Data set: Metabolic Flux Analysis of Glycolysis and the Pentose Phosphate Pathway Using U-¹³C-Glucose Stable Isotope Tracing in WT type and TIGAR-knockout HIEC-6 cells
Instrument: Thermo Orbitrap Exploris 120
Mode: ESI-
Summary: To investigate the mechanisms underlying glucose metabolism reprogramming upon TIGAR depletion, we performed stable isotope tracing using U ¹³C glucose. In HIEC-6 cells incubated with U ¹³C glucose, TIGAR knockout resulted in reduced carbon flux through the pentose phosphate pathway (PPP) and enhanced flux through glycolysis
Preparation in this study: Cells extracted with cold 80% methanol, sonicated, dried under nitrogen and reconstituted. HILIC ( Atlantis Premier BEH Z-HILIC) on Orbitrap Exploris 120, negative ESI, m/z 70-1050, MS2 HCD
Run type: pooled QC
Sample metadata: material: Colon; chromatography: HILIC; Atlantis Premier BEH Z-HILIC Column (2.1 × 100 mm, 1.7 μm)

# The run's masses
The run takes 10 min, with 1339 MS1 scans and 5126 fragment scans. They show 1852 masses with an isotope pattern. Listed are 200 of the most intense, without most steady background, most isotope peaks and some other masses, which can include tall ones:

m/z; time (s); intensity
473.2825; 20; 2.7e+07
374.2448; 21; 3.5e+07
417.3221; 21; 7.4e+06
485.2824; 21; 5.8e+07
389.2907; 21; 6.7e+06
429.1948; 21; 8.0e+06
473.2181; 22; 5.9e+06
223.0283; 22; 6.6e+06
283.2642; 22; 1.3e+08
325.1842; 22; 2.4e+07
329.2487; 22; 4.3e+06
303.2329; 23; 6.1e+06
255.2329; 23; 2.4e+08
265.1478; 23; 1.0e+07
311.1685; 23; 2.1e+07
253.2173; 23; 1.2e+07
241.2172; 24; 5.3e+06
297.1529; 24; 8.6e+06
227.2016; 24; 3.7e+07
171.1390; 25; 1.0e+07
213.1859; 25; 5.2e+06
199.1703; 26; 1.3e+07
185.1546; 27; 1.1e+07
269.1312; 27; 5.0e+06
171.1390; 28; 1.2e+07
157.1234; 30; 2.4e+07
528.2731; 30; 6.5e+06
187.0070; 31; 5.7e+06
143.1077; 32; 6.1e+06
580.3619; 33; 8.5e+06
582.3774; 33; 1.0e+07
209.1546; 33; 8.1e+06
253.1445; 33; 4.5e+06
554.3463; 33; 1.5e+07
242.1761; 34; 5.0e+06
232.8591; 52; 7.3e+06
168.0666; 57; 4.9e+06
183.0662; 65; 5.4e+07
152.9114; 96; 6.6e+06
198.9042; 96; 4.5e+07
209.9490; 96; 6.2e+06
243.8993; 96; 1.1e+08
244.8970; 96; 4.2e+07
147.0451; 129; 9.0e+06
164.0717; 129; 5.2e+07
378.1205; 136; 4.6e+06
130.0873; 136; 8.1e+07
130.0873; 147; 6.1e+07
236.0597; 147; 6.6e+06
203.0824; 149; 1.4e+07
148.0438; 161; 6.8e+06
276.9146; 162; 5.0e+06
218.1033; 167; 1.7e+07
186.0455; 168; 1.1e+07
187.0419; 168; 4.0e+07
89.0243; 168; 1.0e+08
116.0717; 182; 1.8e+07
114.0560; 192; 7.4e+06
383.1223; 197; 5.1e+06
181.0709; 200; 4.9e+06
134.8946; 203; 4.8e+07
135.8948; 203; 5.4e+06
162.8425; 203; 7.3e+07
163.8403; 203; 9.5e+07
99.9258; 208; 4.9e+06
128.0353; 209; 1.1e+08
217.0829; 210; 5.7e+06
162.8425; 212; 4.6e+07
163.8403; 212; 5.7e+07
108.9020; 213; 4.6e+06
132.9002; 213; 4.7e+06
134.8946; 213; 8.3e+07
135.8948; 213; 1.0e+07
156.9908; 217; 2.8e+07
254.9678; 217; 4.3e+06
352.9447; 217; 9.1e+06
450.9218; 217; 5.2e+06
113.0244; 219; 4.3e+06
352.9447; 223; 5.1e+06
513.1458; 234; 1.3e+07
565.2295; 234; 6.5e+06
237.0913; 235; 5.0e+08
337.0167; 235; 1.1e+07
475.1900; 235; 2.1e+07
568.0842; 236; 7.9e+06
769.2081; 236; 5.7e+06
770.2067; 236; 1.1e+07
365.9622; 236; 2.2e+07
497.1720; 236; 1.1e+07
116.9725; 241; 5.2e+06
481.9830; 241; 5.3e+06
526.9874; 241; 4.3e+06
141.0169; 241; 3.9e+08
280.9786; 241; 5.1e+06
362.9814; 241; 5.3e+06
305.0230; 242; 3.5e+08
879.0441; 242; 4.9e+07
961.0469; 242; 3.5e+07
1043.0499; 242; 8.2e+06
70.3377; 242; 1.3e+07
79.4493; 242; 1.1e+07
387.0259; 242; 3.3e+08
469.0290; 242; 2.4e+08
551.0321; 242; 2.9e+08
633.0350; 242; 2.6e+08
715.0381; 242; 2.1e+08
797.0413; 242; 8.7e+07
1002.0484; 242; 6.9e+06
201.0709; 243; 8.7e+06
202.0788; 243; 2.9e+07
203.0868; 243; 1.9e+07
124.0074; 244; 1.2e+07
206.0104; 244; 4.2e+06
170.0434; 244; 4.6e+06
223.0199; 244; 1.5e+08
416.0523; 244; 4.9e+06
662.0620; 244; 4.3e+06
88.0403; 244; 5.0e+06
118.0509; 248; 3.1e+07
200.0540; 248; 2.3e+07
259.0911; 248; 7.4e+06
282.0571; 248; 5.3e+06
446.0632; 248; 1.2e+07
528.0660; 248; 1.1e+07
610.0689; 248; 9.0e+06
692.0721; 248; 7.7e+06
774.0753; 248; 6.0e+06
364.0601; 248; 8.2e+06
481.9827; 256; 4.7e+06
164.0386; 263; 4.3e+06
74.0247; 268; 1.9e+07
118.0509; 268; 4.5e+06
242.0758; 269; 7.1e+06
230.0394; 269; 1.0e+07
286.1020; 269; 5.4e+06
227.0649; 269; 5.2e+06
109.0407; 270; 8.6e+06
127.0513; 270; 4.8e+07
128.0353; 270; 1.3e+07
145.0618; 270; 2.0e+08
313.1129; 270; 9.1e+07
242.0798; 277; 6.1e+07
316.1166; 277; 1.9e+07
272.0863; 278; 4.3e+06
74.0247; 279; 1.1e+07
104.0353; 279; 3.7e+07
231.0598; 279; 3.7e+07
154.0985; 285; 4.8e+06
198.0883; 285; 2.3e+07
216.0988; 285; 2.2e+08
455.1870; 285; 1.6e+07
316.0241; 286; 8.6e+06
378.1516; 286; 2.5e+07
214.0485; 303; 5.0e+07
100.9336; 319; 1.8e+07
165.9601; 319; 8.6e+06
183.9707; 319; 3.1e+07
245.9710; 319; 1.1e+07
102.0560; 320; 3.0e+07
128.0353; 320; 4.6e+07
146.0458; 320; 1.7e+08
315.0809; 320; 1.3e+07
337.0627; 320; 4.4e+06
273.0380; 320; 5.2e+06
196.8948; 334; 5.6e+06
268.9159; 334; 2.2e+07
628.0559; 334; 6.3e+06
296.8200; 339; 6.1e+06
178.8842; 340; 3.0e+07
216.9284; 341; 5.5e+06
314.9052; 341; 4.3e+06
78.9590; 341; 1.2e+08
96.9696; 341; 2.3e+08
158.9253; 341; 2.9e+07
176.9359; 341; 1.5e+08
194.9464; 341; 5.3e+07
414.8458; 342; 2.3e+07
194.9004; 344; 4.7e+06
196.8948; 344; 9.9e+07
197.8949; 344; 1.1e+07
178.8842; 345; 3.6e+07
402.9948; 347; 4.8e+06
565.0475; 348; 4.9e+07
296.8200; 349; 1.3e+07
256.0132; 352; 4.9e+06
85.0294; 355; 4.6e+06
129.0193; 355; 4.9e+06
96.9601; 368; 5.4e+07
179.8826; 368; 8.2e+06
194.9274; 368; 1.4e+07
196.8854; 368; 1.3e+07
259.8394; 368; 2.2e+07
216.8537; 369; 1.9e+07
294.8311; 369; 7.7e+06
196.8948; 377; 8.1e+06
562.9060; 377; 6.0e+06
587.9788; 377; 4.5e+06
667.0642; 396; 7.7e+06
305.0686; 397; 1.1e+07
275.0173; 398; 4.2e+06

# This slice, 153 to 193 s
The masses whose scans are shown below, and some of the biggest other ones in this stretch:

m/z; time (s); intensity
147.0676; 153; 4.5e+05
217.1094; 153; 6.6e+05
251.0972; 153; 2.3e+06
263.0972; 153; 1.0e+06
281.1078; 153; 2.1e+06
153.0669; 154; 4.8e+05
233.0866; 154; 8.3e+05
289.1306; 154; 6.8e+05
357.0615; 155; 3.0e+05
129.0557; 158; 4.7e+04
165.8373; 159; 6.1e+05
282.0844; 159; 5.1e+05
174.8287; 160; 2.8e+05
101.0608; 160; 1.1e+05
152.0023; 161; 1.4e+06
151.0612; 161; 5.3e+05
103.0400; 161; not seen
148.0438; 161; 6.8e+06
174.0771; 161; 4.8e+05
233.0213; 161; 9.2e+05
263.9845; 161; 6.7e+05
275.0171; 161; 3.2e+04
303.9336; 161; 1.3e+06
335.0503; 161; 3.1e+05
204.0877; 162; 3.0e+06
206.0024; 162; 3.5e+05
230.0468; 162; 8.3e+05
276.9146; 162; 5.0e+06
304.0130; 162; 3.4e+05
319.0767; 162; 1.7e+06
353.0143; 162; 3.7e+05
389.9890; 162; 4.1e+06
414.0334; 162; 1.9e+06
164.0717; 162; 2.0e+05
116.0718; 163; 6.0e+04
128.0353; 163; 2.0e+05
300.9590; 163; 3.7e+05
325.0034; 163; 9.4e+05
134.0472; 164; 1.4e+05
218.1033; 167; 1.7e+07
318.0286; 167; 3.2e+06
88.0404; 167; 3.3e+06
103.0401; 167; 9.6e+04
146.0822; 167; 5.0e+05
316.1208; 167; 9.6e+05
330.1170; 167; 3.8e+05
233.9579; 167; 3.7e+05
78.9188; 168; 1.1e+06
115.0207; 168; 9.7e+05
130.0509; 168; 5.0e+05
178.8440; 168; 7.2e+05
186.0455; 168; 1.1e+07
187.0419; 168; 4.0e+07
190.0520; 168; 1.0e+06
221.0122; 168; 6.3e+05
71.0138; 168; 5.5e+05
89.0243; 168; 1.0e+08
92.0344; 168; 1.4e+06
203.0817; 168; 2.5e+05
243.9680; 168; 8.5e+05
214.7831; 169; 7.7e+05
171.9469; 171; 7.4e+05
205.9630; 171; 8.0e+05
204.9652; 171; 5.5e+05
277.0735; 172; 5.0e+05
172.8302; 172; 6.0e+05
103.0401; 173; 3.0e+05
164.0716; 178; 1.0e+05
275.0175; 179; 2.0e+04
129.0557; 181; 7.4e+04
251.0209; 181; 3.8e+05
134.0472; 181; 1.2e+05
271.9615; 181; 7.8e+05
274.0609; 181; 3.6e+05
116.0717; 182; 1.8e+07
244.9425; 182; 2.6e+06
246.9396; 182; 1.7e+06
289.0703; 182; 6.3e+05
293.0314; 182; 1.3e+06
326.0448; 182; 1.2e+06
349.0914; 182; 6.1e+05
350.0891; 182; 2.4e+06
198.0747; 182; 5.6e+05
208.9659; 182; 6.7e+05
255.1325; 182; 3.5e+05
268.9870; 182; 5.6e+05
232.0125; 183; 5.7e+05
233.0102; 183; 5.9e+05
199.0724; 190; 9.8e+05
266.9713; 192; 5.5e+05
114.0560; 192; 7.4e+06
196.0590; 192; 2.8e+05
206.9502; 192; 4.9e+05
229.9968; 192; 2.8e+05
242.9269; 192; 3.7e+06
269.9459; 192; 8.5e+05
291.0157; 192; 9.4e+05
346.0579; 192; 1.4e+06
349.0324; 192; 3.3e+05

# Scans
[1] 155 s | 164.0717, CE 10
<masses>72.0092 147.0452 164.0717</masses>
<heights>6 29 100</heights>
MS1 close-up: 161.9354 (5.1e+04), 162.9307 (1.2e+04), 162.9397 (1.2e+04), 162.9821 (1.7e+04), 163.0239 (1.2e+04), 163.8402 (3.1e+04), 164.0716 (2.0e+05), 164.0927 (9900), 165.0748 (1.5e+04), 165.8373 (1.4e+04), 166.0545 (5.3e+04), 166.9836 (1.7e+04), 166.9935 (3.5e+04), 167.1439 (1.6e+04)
[M-H]- of C9H11NO2: Phenylalanine, NC(Cc1ccccc1)C(=O)O, or an isomer much like it. Confidence 0.96.
Peaks:
- 72.0092: C2H2NO2- (C7H8 lost)
- 147.0452: C9H7O2- (NH3 lost)
- 164.0717: C9H10NO2- precursor
Structure candidates for C9H11NO2 [M-H]-, most likely first:
- Phenylalanine, NC(Cc1ccccc1)C(=O)O 0.48
- other 0.52

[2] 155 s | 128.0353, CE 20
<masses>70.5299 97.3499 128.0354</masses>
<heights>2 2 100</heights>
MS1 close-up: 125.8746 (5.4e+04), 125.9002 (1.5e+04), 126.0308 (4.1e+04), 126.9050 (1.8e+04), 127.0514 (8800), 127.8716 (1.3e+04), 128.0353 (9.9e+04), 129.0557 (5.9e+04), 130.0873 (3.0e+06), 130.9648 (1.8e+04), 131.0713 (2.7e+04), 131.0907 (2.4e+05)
Ion formula probably C5H6NO3-. Another ion of the same compound would help confirm this.

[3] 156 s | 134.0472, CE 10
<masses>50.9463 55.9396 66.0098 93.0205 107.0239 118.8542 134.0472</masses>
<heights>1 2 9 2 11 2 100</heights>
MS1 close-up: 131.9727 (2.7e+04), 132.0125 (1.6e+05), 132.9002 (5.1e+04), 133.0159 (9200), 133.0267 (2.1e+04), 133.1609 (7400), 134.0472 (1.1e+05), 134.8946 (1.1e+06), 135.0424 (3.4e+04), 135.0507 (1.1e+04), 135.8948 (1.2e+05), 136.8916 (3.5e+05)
Ion formula C5H4N5-; adduct and structure open. Confidence 1.00.

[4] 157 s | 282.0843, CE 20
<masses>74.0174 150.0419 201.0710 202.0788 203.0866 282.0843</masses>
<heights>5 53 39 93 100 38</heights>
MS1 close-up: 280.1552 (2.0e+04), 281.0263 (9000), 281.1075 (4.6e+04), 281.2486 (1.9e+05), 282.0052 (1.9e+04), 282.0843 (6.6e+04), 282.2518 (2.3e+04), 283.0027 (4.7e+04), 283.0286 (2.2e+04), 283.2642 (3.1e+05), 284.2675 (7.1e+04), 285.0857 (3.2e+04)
Ion formula probably C10H12N5O5-. Some main peaks are unassigned, so the spectrum may be mixed.

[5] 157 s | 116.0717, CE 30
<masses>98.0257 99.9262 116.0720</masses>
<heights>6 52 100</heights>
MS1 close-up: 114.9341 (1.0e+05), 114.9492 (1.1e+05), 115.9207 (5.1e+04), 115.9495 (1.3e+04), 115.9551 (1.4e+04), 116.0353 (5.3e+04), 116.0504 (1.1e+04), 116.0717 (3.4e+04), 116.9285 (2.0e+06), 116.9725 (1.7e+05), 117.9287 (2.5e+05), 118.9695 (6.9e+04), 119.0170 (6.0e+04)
C5H10NO2-; most likely C5H11NO2 as [M-H]-. No structure assigned. The spectrum may be mixed.

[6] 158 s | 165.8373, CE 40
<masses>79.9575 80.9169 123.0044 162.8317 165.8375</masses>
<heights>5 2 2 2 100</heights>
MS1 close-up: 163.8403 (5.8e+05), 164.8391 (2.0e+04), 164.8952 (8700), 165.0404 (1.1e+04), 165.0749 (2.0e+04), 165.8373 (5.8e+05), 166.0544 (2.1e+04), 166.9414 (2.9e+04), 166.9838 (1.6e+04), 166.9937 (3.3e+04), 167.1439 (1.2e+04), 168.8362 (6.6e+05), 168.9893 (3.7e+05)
Likely inorganic or metal-containing ion. Confidence 0.65.

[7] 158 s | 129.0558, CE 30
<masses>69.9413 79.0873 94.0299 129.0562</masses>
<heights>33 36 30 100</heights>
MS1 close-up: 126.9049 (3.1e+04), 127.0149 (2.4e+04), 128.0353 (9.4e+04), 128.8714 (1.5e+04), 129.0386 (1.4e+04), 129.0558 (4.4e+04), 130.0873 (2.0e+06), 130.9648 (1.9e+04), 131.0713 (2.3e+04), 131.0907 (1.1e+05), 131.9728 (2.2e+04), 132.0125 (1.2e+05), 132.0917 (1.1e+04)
Ion formula probably C6H9O3-.

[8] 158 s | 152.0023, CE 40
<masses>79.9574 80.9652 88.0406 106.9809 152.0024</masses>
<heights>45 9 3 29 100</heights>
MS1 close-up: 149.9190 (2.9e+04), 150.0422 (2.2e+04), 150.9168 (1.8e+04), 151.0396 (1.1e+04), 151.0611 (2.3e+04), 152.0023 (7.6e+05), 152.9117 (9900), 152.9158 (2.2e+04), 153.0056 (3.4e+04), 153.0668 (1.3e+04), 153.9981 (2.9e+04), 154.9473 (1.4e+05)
C3H6NO4S-; most likely C3H7NO4S as [M-H]-. No structure assigned. Confidence 1.00.
Peaks:
- 80.9652: HO3S- (C3H5NO lost)
- 88.0406: C3H6NO2- (O2S lost)
- 106.9809: C2H3O3S- (CH3NO lost)
- 152.0024: C3H6NO4S- precursor
Structure candidates for C3H7NO4S [M-H]-, most likely first:
- 2-formamidoethanesulfonic acid, O=CNCCS(=O)(=O)O (in silico) 0.19
- other 0.81

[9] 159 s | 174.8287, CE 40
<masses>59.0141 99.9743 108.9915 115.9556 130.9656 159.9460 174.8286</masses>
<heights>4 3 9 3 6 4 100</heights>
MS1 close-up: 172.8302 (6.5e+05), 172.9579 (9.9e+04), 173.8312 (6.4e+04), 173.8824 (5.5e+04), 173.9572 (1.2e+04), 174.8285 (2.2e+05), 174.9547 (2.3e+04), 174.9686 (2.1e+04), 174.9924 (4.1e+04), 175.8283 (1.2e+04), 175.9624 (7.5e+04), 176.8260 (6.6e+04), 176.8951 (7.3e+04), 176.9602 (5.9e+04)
Likely inorganic or metal-containing ion. Confidence 0.65.

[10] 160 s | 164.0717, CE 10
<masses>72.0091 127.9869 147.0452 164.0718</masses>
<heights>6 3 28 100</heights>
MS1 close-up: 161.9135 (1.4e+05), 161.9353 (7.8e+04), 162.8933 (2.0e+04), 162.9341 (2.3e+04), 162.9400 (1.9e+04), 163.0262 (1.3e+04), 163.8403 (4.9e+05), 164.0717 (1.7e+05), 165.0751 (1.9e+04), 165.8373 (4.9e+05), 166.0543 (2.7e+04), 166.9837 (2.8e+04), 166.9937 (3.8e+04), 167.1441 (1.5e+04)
C9H10NO2-; most likely C9H11NO2 as [M-H]-. No structure assigned. Confidence 0.96.
Peaks:
- 72.0091: C2H2NO2- (C7H8 lost)
- 147.0452: C9H7O2- (NH3 lost)
- 164.0718: C9H10NO2- precursor
Structure candidates for C9H11NO2 [M-H]-, most likely first:
- Phenylalanine, NC(Cc1ccccc1)C(=O)O 0.36
- other 0.64

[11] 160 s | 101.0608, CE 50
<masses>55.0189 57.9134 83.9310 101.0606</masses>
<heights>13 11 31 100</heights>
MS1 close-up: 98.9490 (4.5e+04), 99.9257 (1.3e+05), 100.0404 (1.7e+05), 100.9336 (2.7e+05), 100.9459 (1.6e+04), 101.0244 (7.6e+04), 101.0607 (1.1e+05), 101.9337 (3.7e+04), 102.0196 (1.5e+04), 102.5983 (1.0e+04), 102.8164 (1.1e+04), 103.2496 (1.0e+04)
C5H9O2-; most likely C5H10O2 as [M-H]-. No structure assigned. The spectrum may be mixed.

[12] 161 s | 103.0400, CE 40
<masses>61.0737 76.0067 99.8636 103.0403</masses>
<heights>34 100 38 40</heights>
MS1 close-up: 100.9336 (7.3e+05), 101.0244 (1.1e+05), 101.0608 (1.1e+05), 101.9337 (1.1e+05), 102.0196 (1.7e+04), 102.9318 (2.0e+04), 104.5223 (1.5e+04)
Ion formula C4H7O3-; adduct and structure open.

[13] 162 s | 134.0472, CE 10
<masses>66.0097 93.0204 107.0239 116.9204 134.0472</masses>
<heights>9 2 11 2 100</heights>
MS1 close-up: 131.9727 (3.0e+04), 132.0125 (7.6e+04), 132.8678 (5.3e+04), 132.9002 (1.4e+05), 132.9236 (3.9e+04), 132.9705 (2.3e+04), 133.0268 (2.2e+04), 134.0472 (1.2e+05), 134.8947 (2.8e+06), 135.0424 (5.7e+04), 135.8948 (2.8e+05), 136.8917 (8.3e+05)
Ion formula C5H4N5-; adduct and structure open. Confidence 1.00.

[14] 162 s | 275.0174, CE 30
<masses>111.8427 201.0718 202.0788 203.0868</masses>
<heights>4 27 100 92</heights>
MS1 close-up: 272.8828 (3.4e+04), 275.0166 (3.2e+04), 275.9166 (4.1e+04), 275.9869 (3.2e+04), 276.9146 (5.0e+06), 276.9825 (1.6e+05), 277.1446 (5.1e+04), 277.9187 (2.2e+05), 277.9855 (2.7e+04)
Ion formula C6H12O10P-; adduct and structure open. Some main peaks are unassigned, so the spectrum may be mixed.

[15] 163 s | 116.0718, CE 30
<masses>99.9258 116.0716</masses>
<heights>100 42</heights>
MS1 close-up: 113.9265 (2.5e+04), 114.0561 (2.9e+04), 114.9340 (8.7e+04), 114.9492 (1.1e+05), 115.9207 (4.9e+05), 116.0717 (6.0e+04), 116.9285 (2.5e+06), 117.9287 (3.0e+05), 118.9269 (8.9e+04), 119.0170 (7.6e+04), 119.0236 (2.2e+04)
Ion formula C5H10NO2-; adduct and structure open. A better scan would help confirm this. The spectrum may be mixed.

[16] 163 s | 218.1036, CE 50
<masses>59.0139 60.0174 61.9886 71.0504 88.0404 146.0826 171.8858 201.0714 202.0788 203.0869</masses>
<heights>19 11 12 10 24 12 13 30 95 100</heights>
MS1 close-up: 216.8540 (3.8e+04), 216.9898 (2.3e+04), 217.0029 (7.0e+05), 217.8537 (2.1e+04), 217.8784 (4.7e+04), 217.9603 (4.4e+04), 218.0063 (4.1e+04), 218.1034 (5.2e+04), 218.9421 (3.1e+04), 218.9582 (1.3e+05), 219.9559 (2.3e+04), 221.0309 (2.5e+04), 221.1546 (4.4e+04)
Ion formula C9H16NO5-; adduct and structure open. Some main peaks are unassigned, so the spectrum may be mixed. The spectrum may be mixed.

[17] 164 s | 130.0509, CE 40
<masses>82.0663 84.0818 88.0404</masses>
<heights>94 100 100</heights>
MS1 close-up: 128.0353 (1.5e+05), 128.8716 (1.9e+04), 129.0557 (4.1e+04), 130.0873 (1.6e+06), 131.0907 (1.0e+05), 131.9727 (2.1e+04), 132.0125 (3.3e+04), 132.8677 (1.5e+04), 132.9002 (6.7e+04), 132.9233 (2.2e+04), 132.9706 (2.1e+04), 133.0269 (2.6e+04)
C5H8NO3-; most likely C5H9NO3 as [M-H]-. No structure assigned. The spectrum may be mixed.

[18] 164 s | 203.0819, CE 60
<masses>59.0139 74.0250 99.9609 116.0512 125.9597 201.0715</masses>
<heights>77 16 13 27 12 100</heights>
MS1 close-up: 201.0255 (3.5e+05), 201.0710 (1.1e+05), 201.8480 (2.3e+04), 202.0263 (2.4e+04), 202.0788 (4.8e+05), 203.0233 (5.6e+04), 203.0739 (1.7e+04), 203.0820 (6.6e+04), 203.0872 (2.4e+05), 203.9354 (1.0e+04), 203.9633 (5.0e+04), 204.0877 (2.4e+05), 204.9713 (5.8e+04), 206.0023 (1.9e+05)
Fragments with one fitting formula: 74.0250 C2H4NO2-, 59.0139 C2H3O2-. Often a marker: 74.0250 (glycinate); isomers are possible. Formula: undetermined. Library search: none. The spectrum may be mixed.

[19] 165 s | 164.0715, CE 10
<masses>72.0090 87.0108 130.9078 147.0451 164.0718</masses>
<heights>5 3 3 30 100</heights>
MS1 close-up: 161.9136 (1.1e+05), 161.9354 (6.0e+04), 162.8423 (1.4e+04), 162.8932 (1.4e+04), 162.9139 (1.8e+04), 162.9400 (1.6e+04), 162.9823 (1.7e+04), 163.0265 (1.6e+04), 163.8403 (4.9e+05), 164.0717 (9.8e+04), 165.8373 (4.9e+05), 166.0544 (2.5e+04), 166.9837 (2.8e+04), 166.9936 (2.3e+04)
C9H10NO2-; most likely C9H11NO2 as [M-H]-. No structure assigned. Confidence 0.97.
Peaks:
- 72.0090: C2H2NO2- (C7H8 lost)
- 147.0451: C9H7O2- (NH3 lost)
- 164.0718: C9H10NO2- precursor
Structure candidates for C9H11NO2 [M-H]-, most likely first:
- Phenylalanine, NC(Cc1ccccc1)C(=O)O 0.35
- other 0.65

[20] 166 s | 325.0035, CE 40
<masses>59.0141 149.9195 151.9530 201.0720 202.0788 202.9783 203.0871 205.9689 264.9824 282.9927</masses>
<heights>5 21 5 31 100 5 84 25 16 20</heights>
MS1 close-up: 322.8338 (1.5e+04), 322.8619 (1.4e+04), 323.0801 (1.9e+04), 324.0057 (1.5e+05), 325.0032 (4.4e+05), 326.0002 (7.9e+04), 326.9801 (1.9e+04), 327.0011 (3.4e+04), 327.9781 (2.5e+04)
Neutral losses: C2H2O to 282.9927, C2H4O2 to 264.9824. Formula: undetermined. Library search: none.

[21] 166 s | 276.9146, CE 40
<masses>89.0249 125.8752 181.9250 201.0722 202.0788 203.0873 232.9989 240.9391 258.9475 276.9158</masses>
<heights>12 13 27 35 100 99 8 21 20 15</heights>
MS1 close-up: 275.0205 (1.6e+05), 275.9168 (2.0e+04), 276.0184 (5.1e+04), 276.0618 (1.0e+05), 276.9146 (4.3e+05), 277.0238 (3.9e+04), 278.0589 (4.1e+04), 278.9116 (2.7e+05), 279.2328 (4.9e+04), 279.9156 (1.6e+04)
Likely inorganic or metal-containing ion. Confidence 0.80.

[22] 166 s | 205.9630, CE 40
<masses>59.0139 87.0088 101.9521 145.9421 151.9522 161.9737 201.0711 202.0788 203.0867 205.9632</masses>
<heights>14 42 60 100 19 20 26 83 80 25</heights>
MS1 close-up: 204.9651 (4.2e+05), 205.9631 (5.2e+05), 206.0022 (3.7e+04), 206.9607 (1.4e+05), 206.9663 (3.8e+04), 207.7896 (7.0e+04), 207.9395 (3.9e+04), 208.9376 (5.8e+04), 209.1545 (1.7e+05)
Neutral losses: CO2 to 161.9737, C2H4O2 to 145.9421. Formula: undetermined. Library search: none.

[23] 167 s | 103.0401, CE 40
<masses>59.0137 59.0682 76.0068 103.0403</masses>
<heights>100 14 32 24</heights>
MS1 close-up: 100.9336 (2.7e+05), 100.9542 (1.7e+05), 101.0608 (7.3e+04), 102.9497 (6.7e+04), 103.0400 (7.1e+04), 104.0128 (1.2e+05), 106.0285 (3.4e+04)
Ion formula C4H7O3-; adduct and structure open. Confidence 1.00.
Peaks:
- 59.0137: C2H3O2- (C2H4O lost)
- 103.0403: C4H7O3- precursor

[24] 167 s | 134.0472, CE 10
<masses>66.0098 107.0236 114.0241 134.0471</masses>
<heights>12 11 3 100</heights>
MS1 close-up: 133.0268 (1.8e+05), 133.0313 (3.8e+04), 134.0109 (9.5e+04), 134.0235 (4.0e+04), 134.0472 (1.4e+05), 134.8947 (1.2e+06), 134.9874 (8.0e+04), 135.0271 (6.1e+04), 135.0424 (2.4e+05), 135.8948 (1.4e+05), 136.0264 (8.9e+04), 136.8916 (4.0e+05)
Ion formula C5H4N5-; adduct and structure open. Confidence 1.00.

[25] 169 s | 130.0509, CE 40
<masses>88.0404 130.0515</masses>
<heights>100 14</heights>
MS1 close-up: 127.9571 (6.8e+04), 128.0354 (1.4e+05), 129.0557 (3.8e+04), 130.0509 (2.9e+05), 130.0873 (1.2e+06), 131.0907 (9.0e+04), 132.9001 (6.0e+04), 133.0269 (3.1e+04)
C5H8NO3-; most likely C5H9NO3 as [M-H]-. No structure assigned. A better scan would help confirm this. Confidence 0.87. The spectrum may be mixed.
Peaks:
- 88.0404: C3H6NO2- (C2H2O lost)
- 130.0515: C5H8NO3- precursor
Structure candidates for C5H9NO3 [M-H]-, most likely first:
- N-Acetyl-beta-alanine, CC(=O)NCCC(=O)O 0.07
- O=C(C=CO)NCCO (in silico) 0.03
- other 0.90

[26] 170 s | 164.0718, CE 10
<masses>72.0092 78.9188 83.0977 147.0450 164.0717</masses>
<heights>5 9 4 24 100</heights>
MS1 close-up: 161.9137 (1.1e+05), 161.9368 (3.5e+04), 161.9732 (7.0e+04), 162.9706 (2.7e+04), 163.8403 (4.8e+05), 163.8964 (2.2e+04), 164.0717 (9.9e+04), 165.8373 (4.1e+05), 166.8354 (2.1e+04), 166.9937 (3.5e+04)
C9H10NO2-; most likely C9H11NO2 as [M-H]-. No structure assigned. Confidence 0.98.
Peaks:
- 72.0092: C2H2NO2- (C7H8 lost)
- 147.0450: C9H7O2- (NH3 lost)
- 164.0717: C9H10NO2- precursor
Structure candidates for C9H11NO2 [M-H]-, most likely first:
- Phenylalanine, NC(Cc1ccccc1)C(=O)O 0.41
- other 0.59

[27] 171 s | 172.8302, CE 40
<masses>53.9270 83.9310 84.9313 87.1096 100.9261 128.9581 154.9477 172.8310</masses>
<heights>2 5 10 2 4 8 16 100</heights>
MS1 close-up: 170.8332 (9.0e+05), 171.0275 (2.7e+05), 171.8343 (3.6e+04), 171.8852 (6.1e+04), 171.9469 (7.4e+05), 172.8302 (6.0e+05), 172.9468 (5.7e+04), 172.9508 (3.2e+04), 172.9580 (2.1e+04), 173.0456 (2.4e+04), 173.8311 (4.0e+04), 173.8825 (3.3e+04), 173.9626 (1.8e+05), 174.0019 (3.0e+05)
Likely inorganic or metal-containing ion. Confidence 0.80.

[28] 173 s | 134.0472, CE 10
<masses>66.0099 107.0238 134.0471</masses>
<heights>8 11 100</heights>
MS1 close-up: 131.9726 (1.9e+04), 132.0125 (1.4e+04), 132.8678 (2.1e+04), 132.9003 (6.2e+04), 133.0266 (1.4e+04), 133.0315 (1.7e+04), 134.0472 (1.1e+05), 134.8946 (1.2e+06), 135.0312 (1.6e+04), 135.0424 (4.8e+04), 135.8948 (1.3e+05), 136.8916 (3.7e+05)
Ion formula C5H4N5-; adduct and structure open. Confidence 1.00.

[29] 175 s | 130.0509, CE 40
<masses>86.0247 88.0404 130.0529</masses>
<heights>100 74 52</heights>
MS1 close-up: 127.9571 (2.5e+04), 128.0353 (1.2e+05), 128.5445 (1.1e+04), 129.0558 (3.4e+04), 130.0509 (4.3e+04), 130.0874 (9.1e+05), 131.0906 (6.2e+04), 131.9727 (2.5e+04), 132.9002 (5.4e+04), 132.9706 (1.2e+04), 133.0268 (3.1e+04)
C5H8NO3-; most likely C5H9NO3 as [M-H]-. No structure assigned. Confidence 0.93.
Peaks:
- 86.0247: C3H4NO2- (C2H4O lost)
- 88.0404: C3H6NO2- (C2H2O lost)
Structure candidates for C5H9NO3 [M-H]-, most likely first:
- N-Acetyl-beta-alanine, CC(=O)NCCC(=O)O 0.08
- O=C(C=CO)NCCO (in silico) 0.03
- other 0.89

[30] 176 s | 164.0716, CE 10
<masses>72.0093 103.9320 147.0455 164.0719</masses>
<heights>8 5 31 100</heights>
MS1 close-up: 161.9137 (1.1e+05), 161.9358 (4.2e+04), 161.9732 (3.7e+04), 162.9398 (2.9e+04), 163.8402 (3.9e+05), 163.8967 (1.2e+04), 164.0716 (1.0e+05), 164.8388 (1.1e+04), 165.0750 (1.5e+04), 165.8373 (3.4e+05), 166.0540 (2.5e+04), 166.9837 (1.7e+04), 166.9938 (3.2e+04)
C9H10NO2-; most likely C9H11NO2 as [M-H]-. No structure assigned. Confidence 0.94.
Peaks:
- 72.0093: C2H2NO2- (C7H8 lost)
- 147.0455: C9H7O2- (NH3 lost)
- 164.0719: C9H10NO2- precursor
Structure candidates for C9H11NO2 [M-H]-, most likely first:
- Phenylalanine, NC(Cc1ccccc1)C(=O)O 0.36
- other 0.64

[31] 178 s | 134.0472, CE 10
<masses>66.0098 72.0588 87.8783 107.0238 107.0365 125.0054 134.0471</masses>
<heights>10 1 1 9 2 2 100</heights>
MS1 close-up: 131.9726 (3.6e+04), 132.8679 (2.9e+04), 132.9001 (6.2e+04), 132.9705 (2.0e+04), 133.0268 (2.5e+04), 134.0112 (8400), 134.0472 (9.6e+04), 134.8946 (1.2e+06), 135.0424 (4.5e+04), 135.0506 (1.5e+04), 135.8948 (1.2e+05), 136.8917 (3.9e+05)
Ion formula C5H4N5-; adduct and structure open. Confidence 1.00.
Peaks:
- 107.0365: C4H3N4- (HCN lost)
- 134.0471: C5H4N5- precursor

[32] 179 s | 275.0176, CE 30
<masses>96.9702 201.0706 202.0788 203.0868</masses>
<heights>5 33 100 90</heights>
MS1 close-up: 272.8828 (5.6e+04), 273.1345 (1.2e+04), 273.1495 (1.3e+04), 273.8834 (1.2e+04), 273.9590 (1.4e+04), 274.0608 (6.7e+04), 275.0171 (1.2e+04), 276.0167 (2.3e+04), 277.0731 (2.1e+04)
Ion formula C6H12O10P-; adduct and structure open. Some main peaks are unassigned, so the spectrum may be mixed.

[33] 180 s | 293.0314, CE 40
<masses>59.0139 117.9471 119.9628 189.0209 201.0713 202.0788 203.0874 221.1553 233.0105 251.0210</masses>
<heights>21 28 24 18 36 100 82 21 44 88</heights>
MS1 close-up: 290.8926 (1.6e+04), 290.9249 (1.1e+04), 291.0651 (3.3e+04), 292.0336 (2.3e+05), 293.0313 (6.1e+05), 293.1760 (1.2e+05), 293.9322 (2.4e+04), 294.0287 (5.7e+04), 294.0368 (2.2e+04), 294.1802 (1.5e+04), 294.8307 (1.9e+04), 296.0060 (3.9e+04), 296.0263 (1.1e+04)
Neutral losses: C2H2O to 251.0210, C2H4O2 to 233.0105. Fragments with one fitting formula: 59.0139 C2H3O2-. Formula: undetermined. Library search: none.

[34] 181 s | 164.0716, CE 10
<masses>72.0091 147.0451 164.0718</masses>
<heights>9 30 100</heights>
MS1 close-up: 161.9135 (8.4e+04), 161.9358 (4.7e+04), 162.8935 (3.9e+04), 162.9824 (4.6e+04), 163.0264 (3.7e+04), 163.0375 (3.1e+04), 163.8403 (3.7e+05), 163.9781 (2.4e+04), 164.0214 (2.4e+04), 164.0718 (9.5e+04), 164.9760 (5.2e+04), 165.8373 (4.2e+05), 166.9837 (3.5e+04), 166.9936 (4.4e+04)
[M-H]- of C9H11NO2: Phenylalanine, NC(Cc1ccccc1)C(=O)O, or an isomer much like it. Confidence 0.96. Class: Carboxylic acids and derivatives.
Peaks:
- 72.0091: C2H2NO2- (C7H8 lost)
- 147.0451: C9H7O2- (NH3 lost)
- 164.0718: C9H10NO2- precursor
Structure candidates for C9H11NO2 [M-H]-, most likely first:
- Phenylalanine, NC(Cc1ccccc1)C(=O)O 0.48
- other 0.52

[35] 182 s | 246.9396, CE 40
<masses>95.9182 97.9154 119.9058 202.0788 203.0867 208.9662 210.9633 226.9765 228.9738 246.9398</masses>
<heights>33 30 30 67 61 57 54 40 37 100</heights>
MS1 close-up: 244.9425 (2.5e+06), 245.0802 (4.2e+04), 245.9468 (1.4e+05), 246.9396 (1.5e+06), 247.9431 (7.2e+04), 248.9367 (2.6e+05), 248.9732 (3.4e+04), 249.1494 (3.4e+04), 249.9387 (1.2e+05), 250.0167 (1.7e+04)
Likely inorganic or metal-containing ion. Confidence 0.80.

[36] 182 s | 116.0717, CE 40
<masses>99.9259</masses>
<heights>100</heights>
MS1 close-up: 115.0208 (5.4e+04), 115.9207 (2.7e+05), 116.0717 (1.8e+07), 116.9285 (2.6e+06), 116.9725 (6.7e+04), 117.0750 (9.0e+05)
C5H10NO2-; most likely C5H11NO2 as [M-H]-. No structure assigned. Some main peaks are unassigned, so the spectrum may be mixed.

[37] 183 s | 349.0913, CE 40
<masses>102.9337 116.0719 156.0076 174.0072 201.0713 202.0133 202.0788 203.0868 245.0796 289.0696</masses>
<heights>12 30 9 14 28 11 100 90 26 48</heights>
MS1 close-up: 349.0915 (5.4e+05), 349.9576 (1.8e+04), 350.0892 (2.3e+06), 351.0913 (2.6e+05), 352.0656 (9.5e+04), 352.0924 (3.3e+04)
Neutral losses: C2H4O2 to 289.0696. Fragments with one fitting formula: 116.0719 C5H10NO2-. Formula: undetermined. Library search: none.

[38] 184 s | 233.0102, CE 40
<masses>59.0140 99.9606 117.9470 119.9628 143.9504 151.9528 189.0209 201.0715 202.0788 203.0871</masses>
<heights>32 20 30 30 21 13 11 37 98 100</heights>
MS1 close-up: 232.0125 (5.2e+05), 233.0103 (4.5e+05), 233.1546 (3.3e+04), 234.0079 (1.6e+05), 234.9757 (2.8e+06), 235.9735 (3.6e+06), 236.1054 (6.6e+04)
Neutral losses: CO2 to 189.0209. Formula: undetermined. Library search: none.

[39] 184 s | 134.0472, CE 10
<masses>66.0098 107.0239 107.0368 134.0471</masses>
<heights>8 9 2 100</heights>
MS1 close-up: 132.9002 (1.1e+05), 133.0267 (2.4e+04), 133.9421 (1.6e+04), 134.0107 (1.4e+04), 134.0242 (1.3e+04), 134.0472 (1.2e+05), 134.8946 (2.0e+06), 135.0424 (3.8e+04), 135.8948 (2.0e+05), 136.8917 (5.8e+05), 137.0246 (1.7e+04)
Ion formula C5H4N5-; adduct and structure open. Confidence 1.00.
Peaks:
- 107.0368: C4H3N4- (HCN lost)
- 134.0471: C5H4N5- precursor

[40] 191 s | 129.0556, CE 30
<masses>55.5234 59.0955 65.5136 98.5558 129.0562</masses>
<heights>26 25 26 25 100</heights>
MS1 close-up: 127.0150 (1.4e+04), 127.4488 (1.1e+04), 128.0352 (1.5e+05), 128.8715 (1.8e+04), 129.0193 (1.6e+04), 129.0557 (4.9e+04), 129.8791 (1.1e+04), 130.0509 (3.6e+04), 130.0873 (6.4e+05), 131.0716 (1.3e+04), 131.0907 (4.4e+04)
Ion formula C6H9O3-; adduct and structure open. A better scan would help confirm this.

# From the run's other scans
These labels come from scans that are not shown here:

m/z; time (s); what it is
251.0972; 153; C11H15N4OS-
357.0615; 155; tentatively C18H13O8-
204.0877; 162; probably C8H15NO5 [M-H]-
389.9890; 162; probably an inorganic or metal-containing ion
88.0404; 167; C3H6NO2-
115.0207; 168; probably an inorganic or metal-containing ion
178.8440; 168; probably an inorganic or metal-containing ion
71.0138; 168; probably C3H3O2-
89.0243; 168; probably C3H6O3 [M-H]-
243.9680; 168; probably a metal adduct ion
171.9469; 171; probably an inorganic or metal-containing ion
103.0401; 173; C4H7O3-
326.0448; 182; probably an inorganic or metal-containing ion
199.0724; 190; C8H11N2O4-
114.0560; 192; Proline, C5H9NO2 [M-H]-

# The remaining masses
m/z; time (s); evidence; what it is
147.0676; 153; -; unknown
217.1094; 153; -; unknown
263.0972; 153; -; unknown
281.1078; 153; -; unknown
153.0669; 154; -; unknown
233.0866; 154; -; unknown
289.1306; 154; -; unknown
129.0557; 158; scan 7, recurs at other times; tentatively C6H9O3- (perhaps background, or a peak's tail)
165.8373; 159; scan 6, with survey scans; probably an isotope peak of 163.8403
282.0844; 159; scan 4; tentatively C10H12N5O5- (the spectrum may be mixed)
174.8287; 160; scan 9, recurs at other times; probably an inorganic or metal-containing ion (perhaps background, or a peak's tail)
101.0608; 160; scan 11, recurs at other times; probably C5H10O2 [M-H]- (the spectrum may be mixed) (perhaps background, or a peak's tail)
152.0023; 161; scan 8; probably C3H7NO4S [M-H]-
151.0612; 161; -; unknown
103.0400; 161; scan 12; probably C4H7O3- (not in the survey scan, so doubtful)
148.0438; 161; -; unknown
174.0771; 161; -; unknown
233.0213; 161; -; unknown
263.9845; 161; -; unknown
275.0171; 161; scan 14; probably C6H12O10P- (the spectrum may be mixed)
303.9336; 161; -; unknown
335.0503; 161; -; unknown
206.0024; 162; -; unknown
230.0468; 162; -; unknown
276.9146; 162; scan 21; probably an inorganic or metal-containing ion
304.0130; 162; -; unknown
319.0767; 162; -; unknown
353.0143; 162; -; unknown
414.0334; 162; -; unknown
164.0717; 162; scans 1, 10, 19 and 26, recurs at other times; Phenylalanine or an isomer, C9H11NO2 [M-H]- (perhaps background, or a peak's tail)
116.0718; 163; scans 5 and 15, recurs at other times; probably C5H11NO2 [M-H]- (the spectrum may be mixed) (perhaps background, or a peak's tail)
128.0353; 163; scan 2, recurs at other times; tentatively C5H6NO3- (perhaps background, or a peak's tail)
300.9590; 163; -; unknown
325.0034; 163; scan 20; unknown
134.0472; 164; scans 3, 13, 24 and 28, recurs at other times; C5H4N5- (perhaps background, or a peak's tail)
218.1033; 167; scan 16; probably C9H16NO5- (the spectrum may be mixed)
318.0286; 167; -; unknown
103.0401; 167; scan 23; C4H7O3-
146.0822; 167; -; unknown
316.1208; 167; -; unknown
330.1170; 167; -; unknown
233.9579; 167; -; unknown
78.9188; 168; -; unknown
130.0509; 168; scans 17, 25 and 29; probably C5H9NO3 [M-H]- (the spectrum may be mixed)
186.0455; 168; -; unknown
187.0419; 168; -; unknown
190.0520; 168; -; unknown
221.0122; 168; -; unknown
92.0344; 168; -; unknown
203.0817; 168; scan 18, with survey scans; probably an isotope peak of 202.0788
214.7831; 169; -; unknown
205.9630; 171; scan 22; unknown
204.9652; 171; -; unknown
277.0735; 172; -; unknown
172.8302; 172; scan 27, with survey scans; probably an isotope peak of 170.8332
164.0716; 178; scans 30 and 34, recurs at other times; Phenylalanine or an isomer, C9H11NO2 [M-H]- (perhaps background, or a peak's tail)
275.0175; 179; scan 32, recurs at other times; probably C6H12O10P- (the spectrum may be mixed) (perhaps background, or a peak's tail)
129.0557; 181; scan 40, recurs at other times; probably C6H9O3- (perhaps background, or a peak's tail)
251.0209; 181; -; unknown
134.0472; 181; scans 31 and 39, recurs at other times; C5H4N5- (perhaps background, or a peak's tail)
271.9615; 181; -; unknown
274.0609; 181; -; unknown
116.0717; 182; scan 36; probably C5H11NO2 [M-H]- (the spectrum may be mixed)
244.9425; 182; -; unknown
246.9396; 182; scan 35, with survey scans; probably an isotope peak of 244.9425
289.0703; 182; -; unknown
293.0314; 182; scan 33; unknown
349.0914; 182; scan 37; unknown
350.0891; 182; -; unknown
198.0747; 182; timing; probably [M-H+CH3COONa]- of the molecule that gives 116.0717 (C5H11NO2)
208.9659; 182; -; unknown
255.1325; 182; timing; probably [2M+Na-2H]- of the molecule that gives 116.0717 (C5H11NO2)
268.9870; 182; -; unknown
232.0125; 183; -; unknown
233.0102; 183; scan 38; unknown
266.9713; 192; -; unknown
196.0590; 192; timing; probably [M-H+CH3COONa]- of the molecule that gives 114.0560 (Proline)
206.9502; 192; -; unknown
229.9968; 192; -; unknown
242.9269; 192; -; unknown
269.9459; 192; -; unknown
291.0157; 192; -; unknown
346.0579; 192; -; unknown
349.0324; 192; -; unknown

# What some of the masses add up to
- At 182 s, 3 masses probably come from one molecule, C5H11NO2: 116.0717 [M-H]-, 198.0747 [M-H+CH3COONa]- and 255.1325 [2M+Na-2H]-.
- At 192 s, 2 masses probably come from one molecule, Proline (C5H9NO2): 114.0560 [M-H]- and 196.0590 [M-H+CH3COONa]-.